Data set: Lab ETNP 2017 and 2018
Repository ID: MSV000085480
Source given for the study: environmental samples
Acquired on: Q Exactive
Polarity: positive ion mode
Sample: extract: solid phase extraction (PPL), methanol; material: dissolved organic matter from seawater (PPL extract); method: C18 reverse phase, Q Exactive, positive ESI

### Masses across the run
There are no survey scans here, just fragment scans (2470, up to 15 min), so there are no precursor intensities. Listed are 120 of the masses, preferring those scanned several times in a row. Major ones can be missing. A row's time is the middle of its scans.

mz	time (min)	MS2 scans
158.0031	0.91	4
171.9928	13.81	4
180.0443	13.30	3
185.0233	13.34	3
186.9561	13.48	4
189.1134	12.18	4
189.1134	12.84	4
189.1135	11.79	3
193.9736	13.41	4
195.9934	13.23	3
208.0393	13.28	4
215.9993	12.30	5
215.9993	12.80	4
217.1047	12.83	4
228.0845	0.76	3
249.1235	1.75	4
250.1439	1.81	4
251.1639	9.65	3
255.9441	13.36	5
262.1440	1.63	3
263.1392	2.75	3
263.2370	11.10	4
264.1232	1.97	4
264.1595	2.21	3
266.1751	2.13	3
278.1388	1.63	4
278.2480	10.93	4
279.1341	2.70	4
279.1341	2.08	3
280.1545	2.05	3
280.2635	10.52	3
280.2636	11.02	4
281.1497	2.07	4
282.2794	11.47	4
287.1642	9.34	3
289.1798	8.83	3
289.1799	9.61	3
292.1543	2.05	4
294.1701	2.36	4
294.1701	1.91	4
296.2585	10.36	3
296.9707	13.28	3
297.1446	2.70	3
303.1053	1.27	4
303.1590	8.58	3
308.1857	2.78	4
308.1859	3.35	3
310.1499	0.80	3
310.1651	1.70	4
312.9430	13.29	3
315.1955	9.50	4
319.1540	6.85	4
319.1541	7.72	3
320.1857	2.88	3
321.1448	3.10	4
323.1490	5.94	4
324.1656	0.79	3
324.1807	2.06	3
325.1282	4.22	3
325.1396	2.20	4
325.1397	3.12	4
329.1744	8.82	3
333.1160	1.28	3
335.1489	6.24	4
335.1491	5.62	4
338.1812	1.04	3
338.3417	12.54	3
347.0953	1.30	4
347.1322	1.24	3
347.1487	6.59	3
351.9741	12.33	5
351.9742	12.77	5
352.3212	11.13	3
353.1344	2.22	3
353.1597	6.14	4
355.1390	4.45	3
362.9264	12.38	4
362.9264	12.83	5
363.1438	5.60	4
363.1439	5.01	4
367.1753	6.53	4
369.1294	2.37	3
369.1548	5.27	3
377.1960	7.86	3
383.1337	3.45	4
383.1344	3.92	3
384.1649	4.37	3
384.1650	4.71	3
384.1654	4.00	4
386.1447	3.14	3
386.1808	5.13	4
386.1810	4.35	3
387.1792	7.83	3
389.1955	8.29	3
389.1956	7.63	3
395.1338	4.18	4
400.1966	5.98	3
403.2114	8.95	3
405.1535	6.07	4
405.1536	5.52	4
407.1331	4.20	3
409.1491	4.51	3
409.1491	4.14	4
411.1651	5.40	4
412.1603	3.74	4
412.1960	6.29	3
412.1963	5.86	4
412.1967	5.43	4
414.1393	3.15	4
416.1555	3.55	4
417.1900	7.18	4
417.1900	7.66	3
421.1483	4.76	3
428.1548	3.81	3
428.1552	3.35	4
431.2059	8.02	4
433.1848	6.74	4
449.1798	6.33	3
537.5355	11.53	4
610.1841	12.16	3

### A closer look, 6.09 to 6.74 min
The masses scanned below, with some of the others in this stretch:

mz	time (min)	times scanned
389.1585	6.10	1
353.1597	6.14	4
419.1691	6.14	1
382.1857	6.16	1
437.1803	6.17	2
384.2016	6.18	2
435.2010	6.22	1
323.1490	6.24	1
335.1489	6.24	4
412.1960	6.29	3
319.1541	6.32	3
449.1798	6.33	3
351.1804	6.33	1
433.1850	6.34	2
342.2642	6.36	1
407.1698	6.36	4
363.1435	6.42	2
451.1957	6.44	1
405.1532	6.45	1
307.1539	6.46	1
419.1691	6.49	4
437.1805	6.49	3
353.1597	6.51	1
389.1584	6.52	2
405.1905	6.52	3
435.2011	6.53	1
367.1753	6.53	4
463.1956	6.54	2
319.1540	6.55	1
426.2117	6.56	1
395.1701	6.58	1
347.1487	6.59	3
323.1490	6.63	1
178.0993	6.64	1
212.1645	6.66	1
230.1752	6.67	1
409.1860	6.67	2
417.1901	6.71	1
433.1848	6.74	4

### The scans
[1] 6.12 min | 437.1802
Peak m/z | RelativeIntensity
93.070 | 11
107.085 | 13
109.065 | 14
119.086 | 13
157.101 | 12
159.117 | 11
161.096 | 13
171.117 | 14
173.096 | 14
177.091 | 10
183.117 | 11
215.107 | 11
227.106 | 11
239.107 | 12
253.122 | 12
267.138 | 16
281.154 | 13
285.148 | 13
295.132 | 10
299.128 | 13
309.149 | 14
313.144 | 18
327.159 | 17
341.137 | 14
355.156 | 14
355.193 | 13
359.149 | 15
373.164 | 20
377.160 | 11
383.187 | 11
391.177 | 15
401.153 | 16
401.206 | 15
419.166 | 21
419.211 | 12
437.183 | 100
Ion C22H29O9+, likely [M+H]+ of C22H28O9; structure open.
Peaks:
m/z 93.070 C7H9+
m/z 107.085 C8H11+
m/z 109.065 C7H9O+
m/z 119.086 C9H11+
m/z 157.101 C12H13+
m/z 159.117 C12H15+
m/z 161.096 C11H13O+
m/z 171.117 C13H15+
m/z 173.096 C12H13O+
m/z 177.091 C11H13O2+
m/z 183.117 C14H15+
m/z 215.107 C14H15O2+
m/z 227.106 C15H15O2+
m/z 239.107 C16H15O2+
m/z 253.122 C17H17O2+
m/z 267.138 C18H19O2+
m/z 281.154 C19H21O2+
m/z 285.148 C18H21O3+
m/z 295.132 C19H19O3+
m/z 299.128 C18H19O4+
m/z 309.149 C20H21O3+
m/z 313.144 C19H21O4+
m/z 327.159 C20H23O4+
m/z 359.149 C20H23O6+
m/z 377.160 C20H25O7+
m/z 437.183 C22H29O9+ (precursor)
Structure candidates for C22H28O9 [M+H]+, most likely first:
holocanthone, CC(=O)OC1C(=O)OC2CC3C(C)=CC(=O)C(O)C3(C)C3C4(O)OCC23C1C(C)C4O (0.10)
none of these (0.90)

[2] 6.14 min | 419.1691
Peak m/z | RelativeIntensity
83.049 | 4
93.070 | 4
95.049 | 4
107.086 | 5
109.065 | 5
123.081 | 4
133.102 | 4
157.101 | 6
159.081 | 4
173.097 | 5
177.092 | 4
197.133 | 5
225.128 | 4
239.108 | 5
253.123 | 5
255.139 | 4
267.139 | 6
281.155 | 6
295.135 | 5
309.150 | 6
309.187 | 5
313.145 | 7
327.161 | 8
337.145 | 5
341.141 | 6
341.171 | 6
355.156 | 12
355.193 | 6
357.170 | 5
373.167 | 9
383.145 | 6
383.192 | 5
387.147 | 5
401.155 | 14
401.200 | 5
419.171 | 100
Ion formula C22H27O8+; adduct and structure open.
Peaks:
m/z 83.049 C5H7O+
m/z 93.070 C7H9+
m/z 95.049 C6H7O+
m/z 107.086 C8H11+
m/z 109.065 C7H9O+
m/z 123.081 C8H11O+
m/z 133.102 C10H13+
m/z 157.101 C12H13+
m/z 159.081 C11H11O+
m/z 173.097 C12H13O+
m/z 177.092 C11H13O2+
m/z 197.133 C15H17+
m/z 225.128 C16H17O+
m/z 253.123 C17H17O2+
m/z 255.139 C17H19O2+
m/z 267.139 C18H19O2+
m/z 281.155 C19H21O2+
m/z 309.150 C20H21O3+
m/z 337.145 C21H21O4+
m/z 357.170 C21H25O5+
m/z 419.171 C22H27O8+ (precursor)

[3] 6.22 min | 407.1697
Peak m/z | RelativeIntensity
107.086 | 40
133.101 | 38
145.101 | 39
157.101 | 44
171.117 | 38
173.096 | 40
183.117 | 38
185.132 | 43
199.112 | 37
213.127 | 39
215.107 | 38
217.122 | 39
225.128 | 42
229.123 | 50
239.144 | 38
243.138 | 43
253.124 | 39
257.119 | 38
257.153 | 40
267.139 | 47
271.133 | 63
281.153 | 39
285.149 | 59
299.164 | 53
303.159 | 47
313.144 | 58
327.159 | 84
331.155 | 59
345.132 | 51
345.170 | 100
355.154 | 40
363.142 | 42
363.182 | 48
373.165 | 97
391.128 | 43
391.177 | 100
Tentative composition C21H27O8+.
Peaks:
m/z 107.086 C8H11+
m/z 133.101 C10H13+
m/z 145.101 C11H13+
m/z 157.101 C12H13+
m/z 171.117 C13H15+
m/z 173.096 C12H13O+
m/z 183.117 C14H15+
m/z 185.132 C14H17+
m/z 199.112 C14H15O+
m/z 213.127 C15H17O+
m/z 215.107 C14H15O2+
m/z 217.122 C14H17O2+
m/z 225.128 C16H17O+
m/z 229.123 C15H17O2+
m/z 239.144 C17H19O+
m/z 243.138 C16H19O2+
m/z 257.153 C17H21O2+
m/z 267.139 C18H19O2+
m/z 271.133 C17H19O3+
m/z 281.153 C19H21O2+
m/z 285.149 C18H21O3+
m/z 299.164 C19H23O3+
m/z 303.159 C18H23O4+
m/z 313.144 C19H21O4+
m/z 327.159 C20H23O4+
m/z 331.155 C19H23O5+
m/z 345.170 C20H25O5+

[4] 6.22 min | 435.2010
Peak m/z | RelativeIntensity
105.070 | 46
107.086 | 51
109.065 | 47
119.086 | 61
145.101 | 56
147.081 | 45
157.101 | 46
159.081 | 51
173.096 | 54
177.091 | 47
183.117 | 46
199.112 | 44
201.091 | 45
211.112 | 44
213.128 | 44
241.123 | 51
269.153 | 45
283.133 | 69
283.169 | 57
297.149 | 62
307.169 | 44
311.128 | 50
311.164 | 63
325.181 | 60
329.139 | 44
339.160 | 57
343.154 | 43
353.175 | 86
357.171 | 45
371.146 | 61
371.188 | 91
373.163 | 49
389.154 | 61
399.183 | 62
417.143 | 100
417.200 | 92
Ion C23H31O8+, likely [M+H]+ of C23H30O8; structure open. A better scan would help confirm this.
Peaks:
m/z 105.070 C8H9+
m/z 107.086 C8H11+
m/z 109.065 C7H9O+
m/z 119.086 C9H11+
m/z 145.101 C11H13+
m/z 147.081 C10H11O+
m/z 157.101 C12H13+
m/z 159.081 C11H11O+
m/z 173.096 C12H13O+
m/z 177.091 C11H13O2+
m/z 183.117 C14H15+
m/z 199.112 C14H15O+
m/z 201.091 C13H13O2+
m/z 211.112 C15H15O+
m/z 213.128 C15H17O+
m/z 241.123 C16H17O2+
m/z 269.153 C18H21O2+
m/z 283.133 C18H19O3+
m/z 283.169 C19H23O2+
m/z 297.149 C19H21O3+
m/z 307.169 C21H23O2+
m/z 311.164 C20H23O3+
m/z 325.181 C21H25O3+
m/z 329.139 C19H21O5+
m/z 339.160 C21H23O4+
m/z 343.154 C20H23O5+
m/z 353.175 C22H25O4+
m/z 357.171 C21H25O5+

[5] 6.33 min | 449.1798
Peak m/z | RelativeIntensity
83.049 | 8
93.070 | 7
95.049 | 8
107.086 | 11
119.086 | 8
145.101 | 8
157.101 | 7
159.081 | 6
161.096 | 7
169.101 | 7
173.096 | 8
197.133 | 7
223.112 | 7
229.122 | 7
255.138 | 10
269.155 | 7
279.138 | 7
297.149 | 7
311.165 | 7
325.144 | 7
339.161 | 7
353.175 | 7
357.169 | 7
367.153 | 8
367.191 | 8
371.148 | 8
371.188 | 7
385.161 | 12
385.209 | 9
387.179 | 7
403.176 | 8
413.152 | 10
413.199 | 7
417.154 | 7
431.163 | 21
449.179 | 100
Ion formula C23H29O9+; adduct and structure open. A better scan would help confirm this.
Peaks:
m/z 83.049 C5H7O+
m/z 93.070 C7H9+
m/z 95.049 C6H7O+
m/z 107.086 C8H11+
m/z 119.086 C9H11+
m/z 145.101 C11H13+
m/z 157.101 C12H13+
m/z 159.081 C11H11O+
m/z 161.096 C11H13O+
m/z 169.101 C13H13+
m/z 173.096 C12H13O+
m/z 197.133 C15H17+
m/z 223.112 C16H15O+
m/z 229.122 C15H17O2+
m/z 255.138 C17H19O2+
m/z 269.155 C18H21O2+
m/z 279.138 C19H19O2+
m/z 297.149 C19H21O3+
m/z 311.165 C20H23O3+
m/z 325.144 C20H21O4+
m/z 353.175 C22H25O4+
m/z 357.169 C21H25O5+
m/z 371.148 C21H23O6+
m/z 403.176 C22H27O7+
m/z 417.154 C22H25O8+
m/z 449.179 C23H29O9+ (precursor)

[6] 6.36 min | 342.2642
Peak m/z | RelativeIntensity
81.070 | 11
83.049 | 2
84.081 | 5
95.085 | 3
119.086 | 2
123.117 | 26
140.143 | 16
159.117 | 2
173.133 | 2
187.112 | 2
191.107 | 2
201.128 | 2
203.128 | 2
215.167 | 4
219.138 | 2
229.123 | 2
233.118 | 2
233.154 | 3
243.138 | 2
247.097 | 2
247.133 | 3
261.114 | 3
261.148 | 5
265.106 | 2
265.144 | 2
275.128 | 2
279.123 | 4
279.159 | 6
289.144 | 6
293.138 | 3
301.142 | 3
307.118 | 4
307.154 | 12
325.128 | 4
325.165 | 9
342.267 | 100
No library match. No formula scored well. Low-mass fragments fit 140.143 C9H18N+, 123.117 C9H15+, 119.086 C9H11+, 95.085 C7H11+, 84.081 C5H10N+, 83.049 C5H7O+, 81.070 C6H9+.

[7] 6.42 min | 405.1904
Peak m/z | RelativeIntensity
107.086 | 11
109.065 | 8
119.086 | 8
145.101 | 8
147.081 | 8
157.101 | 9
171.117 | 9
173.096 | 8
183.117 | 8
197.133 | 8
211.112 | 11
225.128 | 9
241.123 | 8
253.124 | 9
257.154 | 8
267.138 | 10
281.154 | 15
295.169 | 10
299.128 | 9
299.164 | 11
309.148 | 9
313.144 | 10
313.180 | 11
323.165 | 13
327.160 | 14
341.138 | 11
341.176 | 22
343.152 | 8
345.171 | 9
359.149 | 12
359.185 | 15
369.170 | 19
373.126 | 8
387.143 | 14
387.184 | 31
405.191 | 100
Ion C22H29O7+, likely [M+H]+ of C22H28O7; structure open.
Peaks:
m/z 107.086 C8H11+
m/z 109.065 C7H9O+
m/z 119.086 C9H11+
m/z 145.101 C11H13+
m/z 147.081 C10H11O+
m/z 157.101 C12H13+
m/z 171.117 C13H15+
m/z 173.096 C12H13O+
m/z 183.117 C14H15+
m/z 197.133 C15H17+
m/z 211.112 C15H15O+
m/z 225.128 C16H17O+
m/z 241.123 C16H17O2+
m/z 257.154 C17H21O2+
m/z 267.138 C18H19O2+
m/z 281.154 C19H21O2+
m/z 295.169 C20H23O2+
m/z 299.128 C18H19O4+
m/z 299.164 C19H23O3+
m/z 309.148 C20H21O3+
m/z 313.144 C19H21O4+
m/z 313.180 C20H25O3+
m/z 323.165 C21H23O3+
m/z 327.160 C20H23O4+
m/z 341.138 C20H21O5+
m/z 341.176 C21H25O4+
m/z 345.171 C20H25O5+
m/z 359.149 C20H23O6+
m/z 359.185 C21H27O5+
m/z 369.170 C22H25O5+
m/z 405.191 C22H29O7+ (precursor)

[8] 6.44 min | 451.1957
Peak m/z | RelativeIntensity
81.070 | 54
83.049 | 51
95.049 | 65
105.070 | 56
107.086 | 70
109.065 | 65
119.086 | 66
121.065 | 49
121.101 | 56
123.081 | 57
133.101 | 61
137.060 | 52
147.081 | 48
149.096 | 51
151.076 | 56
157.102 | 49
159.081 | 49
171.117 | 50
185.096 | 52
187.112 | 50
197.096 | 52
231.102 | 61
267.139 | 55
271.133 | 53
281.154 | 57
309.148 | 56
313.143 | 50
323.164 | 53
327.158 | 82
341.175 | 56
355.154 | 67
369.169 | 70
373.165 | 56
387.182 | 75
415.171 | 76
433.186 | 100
Tentative composition C23H31O9+.
Peaks:
m/z 81.070 C6H9+
m/z 83.049 C5H7O+
m/z 95.049 C6H7O+
m/z 105.070 C8H9+
m/z 107.086 C8H11+
m/z 109.065 C7H9O+
m/z 119.086 C9H11+
m/z 121.065 C8H9O+
m/z 121.101 C9H13+
m/z 123.081 C8H11O+
m/z 133.101 C10H13+
m/z 137.060 C8H9O2+
m/z 147.081 C10H11O+
m/z 149.096 C10H13O+
m/z 151.076 C9H11O2+
m/z 157.102 C12H13+
m/z 159.081 C11H11O+
m/z 171.117 C13H15+
m/z 185.096 C13H13O+
m/z 187.112 C13H15O+
m/z 197.096 C14H13O+
m/z 231.102 C14H15O3+
m/z 267.139 C18H19O2+
m/z 271.133 C17H19O3+
m/z 281.154 C19H21O2+
m/z 309.148 C20H21O3+
m/z 313.143 C19H21O4+
m/z 323.164 C21H23O3+
m/z 327.158 C20H23O4+
m/z 341.175 C21H25O4+
m/z 355.154 C21H23O5+
m/z 369.169 C22H25O5+
m/z 373.165 C21H25O6+
m/z 387.182 C22H27O6+
m/z 433.186 C23H29O8+

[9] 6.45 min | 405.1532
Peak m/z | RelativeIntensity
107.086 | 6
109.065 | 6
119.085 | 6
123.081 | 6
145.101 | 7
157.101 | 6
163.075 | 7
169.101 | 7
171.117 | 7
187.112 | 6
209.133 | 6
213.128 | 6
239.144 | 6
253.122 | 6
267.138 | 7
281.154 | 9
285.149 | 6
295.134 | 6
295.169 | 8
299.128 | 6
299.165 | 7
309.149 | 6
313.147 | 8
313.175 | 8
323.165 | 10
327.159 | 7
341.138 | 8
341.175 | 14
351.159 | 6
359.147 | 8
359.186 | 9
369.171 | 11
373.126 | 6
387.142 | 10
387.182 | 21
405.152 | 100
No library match. No formula scored well. Mass differences fit H2O to 387.142, CH2O2 to 359.147, CH2O2 + H2O to 341.138. Low-mass fragments fit 171.117 C13H15+, 169.101 C13H13+, 157.101 C12H13+, 145.101 C11H13+, 123.081 C8H11O+, 119.085 C9H11+, 109.065 C7H9O+, 107.086 C8H11+.

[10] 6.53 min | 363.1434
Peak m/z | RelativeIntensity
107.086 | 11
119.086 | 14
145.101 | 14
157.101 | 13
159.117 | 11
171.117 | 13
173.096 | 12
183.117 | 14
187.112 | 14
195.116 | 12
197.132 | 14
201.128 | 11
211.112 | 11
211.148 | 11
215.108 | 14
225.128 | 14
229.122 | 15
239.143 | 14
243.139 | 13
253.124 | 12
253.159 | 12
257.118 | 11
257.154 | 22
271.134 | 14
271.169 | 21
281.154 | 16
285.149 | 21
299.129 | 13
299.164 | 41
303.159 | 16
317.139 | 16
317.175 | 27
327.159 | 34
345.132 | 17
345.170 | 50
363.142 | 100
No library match. No formula scored well. Mass differences fit H2O to 345.132, CH2O2 to 317.139, CH2O2 + H2O to 299.129, C6H8O6 to 187.112. Low-mass fragments fit 171.117 C13H15+, 159.117 C12H15+, 157.101 C12H13+, 145.101 C11H13+, 119.086 C9H11+, 107.086 C8H11+.

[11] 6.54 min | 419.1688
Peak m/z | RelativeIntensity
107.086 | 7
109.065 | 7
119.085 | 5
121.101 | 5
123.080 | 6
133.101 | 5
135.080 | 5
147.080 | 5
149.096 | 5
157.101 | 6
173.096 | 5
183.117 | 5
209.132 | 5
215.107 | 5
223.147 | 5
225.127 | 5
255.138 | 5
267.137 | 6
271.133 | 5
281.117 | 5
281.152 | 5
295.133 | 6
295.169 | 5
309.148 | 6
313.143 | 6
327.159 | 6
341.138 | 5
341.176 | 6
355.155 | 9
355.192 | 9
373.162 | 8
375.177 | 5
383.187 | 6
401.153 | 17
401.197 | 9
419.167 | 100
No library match. No formula scored well. Low-mass fragments fit 173.096 C12H13O+, 157.101 C12H13+, 149.096 C10H13O+, 147.080 C10H11O+, 135.080 C9H11O+, 133.101 C10H13+, 123.080 C8H11O+, 121.101 C9H13+, 119.085 C9H11+, 109.065 C7H9O+, 107.086 C8H11+.

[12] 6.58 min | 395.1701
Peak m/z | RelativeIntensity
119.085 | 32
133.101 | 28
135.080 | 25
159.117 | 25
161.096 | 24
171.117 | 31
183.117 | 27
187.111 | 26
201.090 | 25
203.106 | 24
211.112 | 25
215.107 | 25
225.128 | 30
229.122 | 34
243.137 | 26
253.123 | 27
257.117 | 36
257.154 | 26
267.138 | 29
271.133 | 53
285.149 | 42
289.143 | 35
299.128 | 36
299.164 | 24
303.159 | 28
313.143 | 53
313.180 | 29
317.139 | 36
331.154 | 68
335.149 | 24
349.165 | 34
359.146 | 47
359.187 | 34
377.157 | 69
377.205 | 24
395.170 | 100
Ion C20H27O8+, likely [M+H]+ of C20H26O8; structure open.
Peaks:
m/z 119.085 C9H11+
m/z 133.101 C10H13+
m/z 135.080 C9H11O+
m/z 159.117 C12H15+
m/z 161.096 C11H13O+
m/z 171.117 C13H15+
m/z 183.117 C14H15+
m/z 187.111 C13H15O+
m/z 201.090 C13H13O2+
m/z 203.106 C13H15O2+
m/z 211.112 C15H15O+
m/z 215.107 C14H15O2+
m/z 225.128 C16H17O+
m/z 229.122 C15H17O2+
m/z 253.123 C17H17O2+
m/z 257.117 C16H17O3+
m/z 257.154 C17H21O2+
m/z 267.138 C18H19O2+
m/z 271.133 C17H19O3+
m/z 285.149 C18H21O3+
m/z 289.143 C17H21O4+
m/z 299.128 C18H19O4+
m/z 299.164 C19H23O3+
m/z 303.159 C18H23O4+
m/z 313.143 C19H21O4+
m/z 317.139 C18H21O5+
m/z 331.154 C19H23O5+
m/z 335.149 C18H23O6+
m/z 349.165 C19H25O6+
m/z 395.170 C20H27O8+ (precursor)

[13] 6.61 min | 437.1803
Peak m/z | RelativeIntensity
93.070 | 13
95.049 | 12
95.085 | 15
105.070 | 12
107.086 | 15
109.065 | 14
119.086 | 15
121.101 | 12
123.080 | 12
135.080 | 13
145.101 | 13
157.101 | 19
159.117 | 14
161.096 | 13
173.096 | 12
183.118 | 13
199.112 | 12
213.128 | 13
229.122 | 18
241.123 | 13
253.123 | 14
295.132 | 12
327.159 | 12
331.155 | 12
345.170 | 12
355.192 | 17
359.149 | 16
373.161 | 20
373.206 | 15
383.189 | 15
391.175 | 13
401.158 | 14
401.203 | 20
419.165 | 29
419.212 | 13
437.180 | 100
Tentative composition C22H29O9+.
Peaks:
m/z 93.070 C7H9+
m/z 95.049 C6H7O+
m/z 95.085 C7H11+
m/z 105.070 C8H9+
m/z 107.086 C8H11+
m/z 109.065 C7H9O+
m/z 119.086 C9H11+
m/z 121.101 C9H13+
m/z 123.080 C8H11O+
m/z 135.080 C9H11O+
m/z 145.101 C11H13+
m/z 157.101 C12H13+
m/z 159.117 C12H15+
m/z 161.096 C11H13O+
m/z 173.096 C12H13O+
m/z 183.118 C14H15+
m/z 199.112 C14H15O+
m/z 213.128 C15H17O+
m/z 229.122 C15H17O2+
m/z 241.123 C16H17O2+
m/z 253.123 C17H17O2+
m/z 327.159 C20H23O4+
m/z 331.155 C19H23O5+
m/z 345.170 C20H25O5+
m/z 359.149 C20H23O6+
m/z 391.175 C21H27O7+
m/z 437.180 C22H29O9+ (precursor)

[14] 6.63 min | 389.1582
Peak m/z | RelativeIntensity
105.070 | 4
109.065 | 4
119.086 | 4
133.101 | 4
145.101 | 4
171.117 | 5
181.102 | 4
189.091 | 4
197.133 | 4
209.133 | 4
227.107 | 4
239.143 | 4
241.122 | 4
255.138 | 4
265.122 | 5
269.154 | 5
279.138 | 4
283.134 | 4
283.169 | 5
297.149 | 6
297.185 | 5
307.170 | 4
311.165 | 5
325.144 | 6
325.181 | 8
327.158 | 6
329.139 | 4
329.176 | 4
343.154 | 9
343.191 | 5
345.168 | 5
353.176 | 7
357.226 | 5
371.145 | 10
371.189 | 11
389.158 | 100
Tentative composition C19H26NaO7+.
Peaks:
m/z 105.070 C8H9+
m/z 109.065 C7H9O+
m/z 119.086 C9H11+
m/z 133.101 C10H13+
m/z 145.101 C11H13+
m/z 171.117 C13H15+
m/z 181.102 C14H13+
m/z 189.091 C12H13O2+
m/z 197.133 C15H17+
m/z 209.133 C16H17+
m/z 227.107 C15H15O2+
m/z 239.143 C17H19O+
m/z 241.122 C16H17O2+
m/z 255.138 C17H19O2+
m/z 265.122 C18H17O2+
m/z 269.154 C18H21O2+
m/z 283.134 C18H19O3+
m/z 297.149 C19H21O3+
m/z 329.139 C19H21O5+
m/z 345.168 C18H26NaO5+
m/z 389.158 C19H26NaO7+ (precursor)

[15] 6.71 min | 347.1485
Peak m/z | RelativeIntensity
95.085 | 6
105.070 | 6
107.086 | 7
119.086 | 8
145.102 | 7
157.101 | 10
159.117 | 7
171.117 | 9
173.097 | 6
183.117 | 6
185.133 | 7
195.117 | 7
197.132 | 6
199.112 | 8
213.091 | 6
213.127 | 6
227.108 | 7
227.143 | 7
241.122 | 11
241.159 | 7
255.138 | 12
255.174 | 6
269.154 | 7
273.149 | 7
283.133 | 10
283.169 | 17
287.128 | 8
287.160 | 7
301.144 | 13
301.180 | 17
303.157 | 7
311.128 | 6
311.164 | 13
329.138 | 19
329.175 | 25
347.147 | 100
Ion C19H23O6+, likely [M+H]+ of C19H22O6; structure open.
Peaks:
m/z 95.085 C7H11+
m/z 105.070 C8H9+
m/z 107.086 C8H11+
m/z 119.086 C9H11+
m/z 145.102 C11H13+
m/z 157.101 C12H13+
m/z 159.117 C12H15+
m/z 171.117 C13H15+
m/z 173.097 C12H13O+
m/z 183.117 C14H15+
m/z 185.133 C14H17+
m/z 195.117 C15H15+
m/z 197.132 C15H17+
m/z 199.112 C14H15O+
m/z 213.091 C14H13O2+
m/z 213.127 C15H17O+
m/z 227.108 C15H15O2+
m/z 227.143 C16H19O+
m/z 241.122 C16H17O2+
m/z 241.159 C17H21O+
m/z 255.138 C17H19O2+
m/z 269.154 C18H21O2+
m/z 273.149 C17H21O3+
m/z 283.133 C18H19O3+
m/z 287.128 C17H19O4+
m/z 301.144 C18H21O4+
m/z 311.128 C19H19O4+
m/z 329.138 C19H21O5+
m/z 347.147 C19H23O6+ (precursor)
Structure candidates for C19H22O6 [M+H]+, most likely first:
Gibberellic acid, C=C1CC23CC1(O)CCC2C12C=CC(O)C(C)(C(=O)O1)C2C3C(=O)O (0.17)
Ponalactone A, CC(C)C1OC(=O)C=C2C1=CC1OC(=O)C3(C)C(O)C4OC4C2(C)C13 (0.06)
none of these (0.77)

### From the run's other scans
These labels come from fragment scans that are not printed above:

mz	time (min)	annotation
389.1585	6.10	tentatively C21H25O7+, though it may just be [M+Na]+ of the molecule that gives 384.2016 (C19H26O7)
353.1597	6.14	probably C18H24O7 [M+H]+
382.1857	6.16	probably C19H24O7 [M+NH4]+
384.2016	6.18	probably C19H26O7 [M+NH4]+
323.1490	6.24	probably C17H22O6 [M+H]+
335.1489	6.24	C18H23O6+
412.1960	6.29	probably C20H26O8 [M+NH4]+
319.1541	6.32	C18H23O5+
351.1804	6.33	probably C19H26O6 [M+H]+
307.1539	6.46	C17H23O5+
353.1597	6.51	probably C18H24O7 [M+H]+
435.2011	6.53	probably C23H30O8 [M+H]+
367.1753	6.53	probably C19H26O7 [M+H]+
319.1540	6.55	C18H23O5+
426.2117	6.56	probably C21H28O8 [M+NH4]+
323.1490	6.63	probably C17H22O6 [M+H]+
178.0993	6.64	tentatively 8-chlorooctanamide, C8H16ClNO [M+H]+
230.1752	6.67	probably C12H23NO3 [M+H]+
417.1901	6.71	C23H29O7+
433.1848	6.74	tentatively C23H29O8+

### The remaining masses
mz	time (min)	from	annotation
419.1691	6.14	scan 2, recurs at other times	C22H27O8+ (perhaps background, or a peak's tail)
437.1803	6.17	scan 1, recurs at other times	probably C22H28O9 [M+H]+ (perhaps background, or a peak's tail)
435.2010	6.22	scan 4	probably C23H30O8 [M+H]+
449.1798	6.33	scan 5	probably C23H29O9+
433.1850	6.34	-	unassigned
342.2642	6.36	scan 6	unassigned
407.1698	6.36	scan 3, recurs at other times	tentatively C21H27O8+ (perhaps background, or a peak's tail)
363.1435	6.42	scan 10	unassigned
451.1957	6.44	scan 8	tentatively C23H31O9+
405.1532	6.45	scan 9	unassigned
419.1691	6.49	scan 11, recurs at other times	unassigned (perhaps background, or a peak's tail)
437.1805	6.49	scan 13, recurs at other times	tentatively C22H29O9+ (perhaps background, or a peak's tail)
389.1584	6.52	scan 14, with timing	probably [M+Na]+ of the molecule that gives 367.1753 (C19H26O7)
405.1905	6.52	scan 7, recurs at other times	probably C22H28O7 [M+H]+ (perhaps background, or a peak's tail)
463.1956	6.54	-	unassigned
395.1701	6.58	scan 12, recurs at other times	probably C20H26O8 [M+H]+ (perhaps background, or a peak's tail)
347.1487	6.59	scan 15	probably C19H22O6 [M+H]+
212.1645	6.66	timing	probably [M+H-H2O]+ of the molecule that gives 230.1752 (C12H23NO3)
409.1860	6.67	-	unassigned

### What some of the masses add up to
- At 6.53 min, 2 masses probably come from one molecule, C19H26O7: 367.1753 [M+H]+ and 389.1584 [M+Na]+.
- At 6.67 min, 2 masses probably come from one molecule, C12H23NO3: 230.1752 [M+H]+ and 212.1645 [M+H-H2O]+.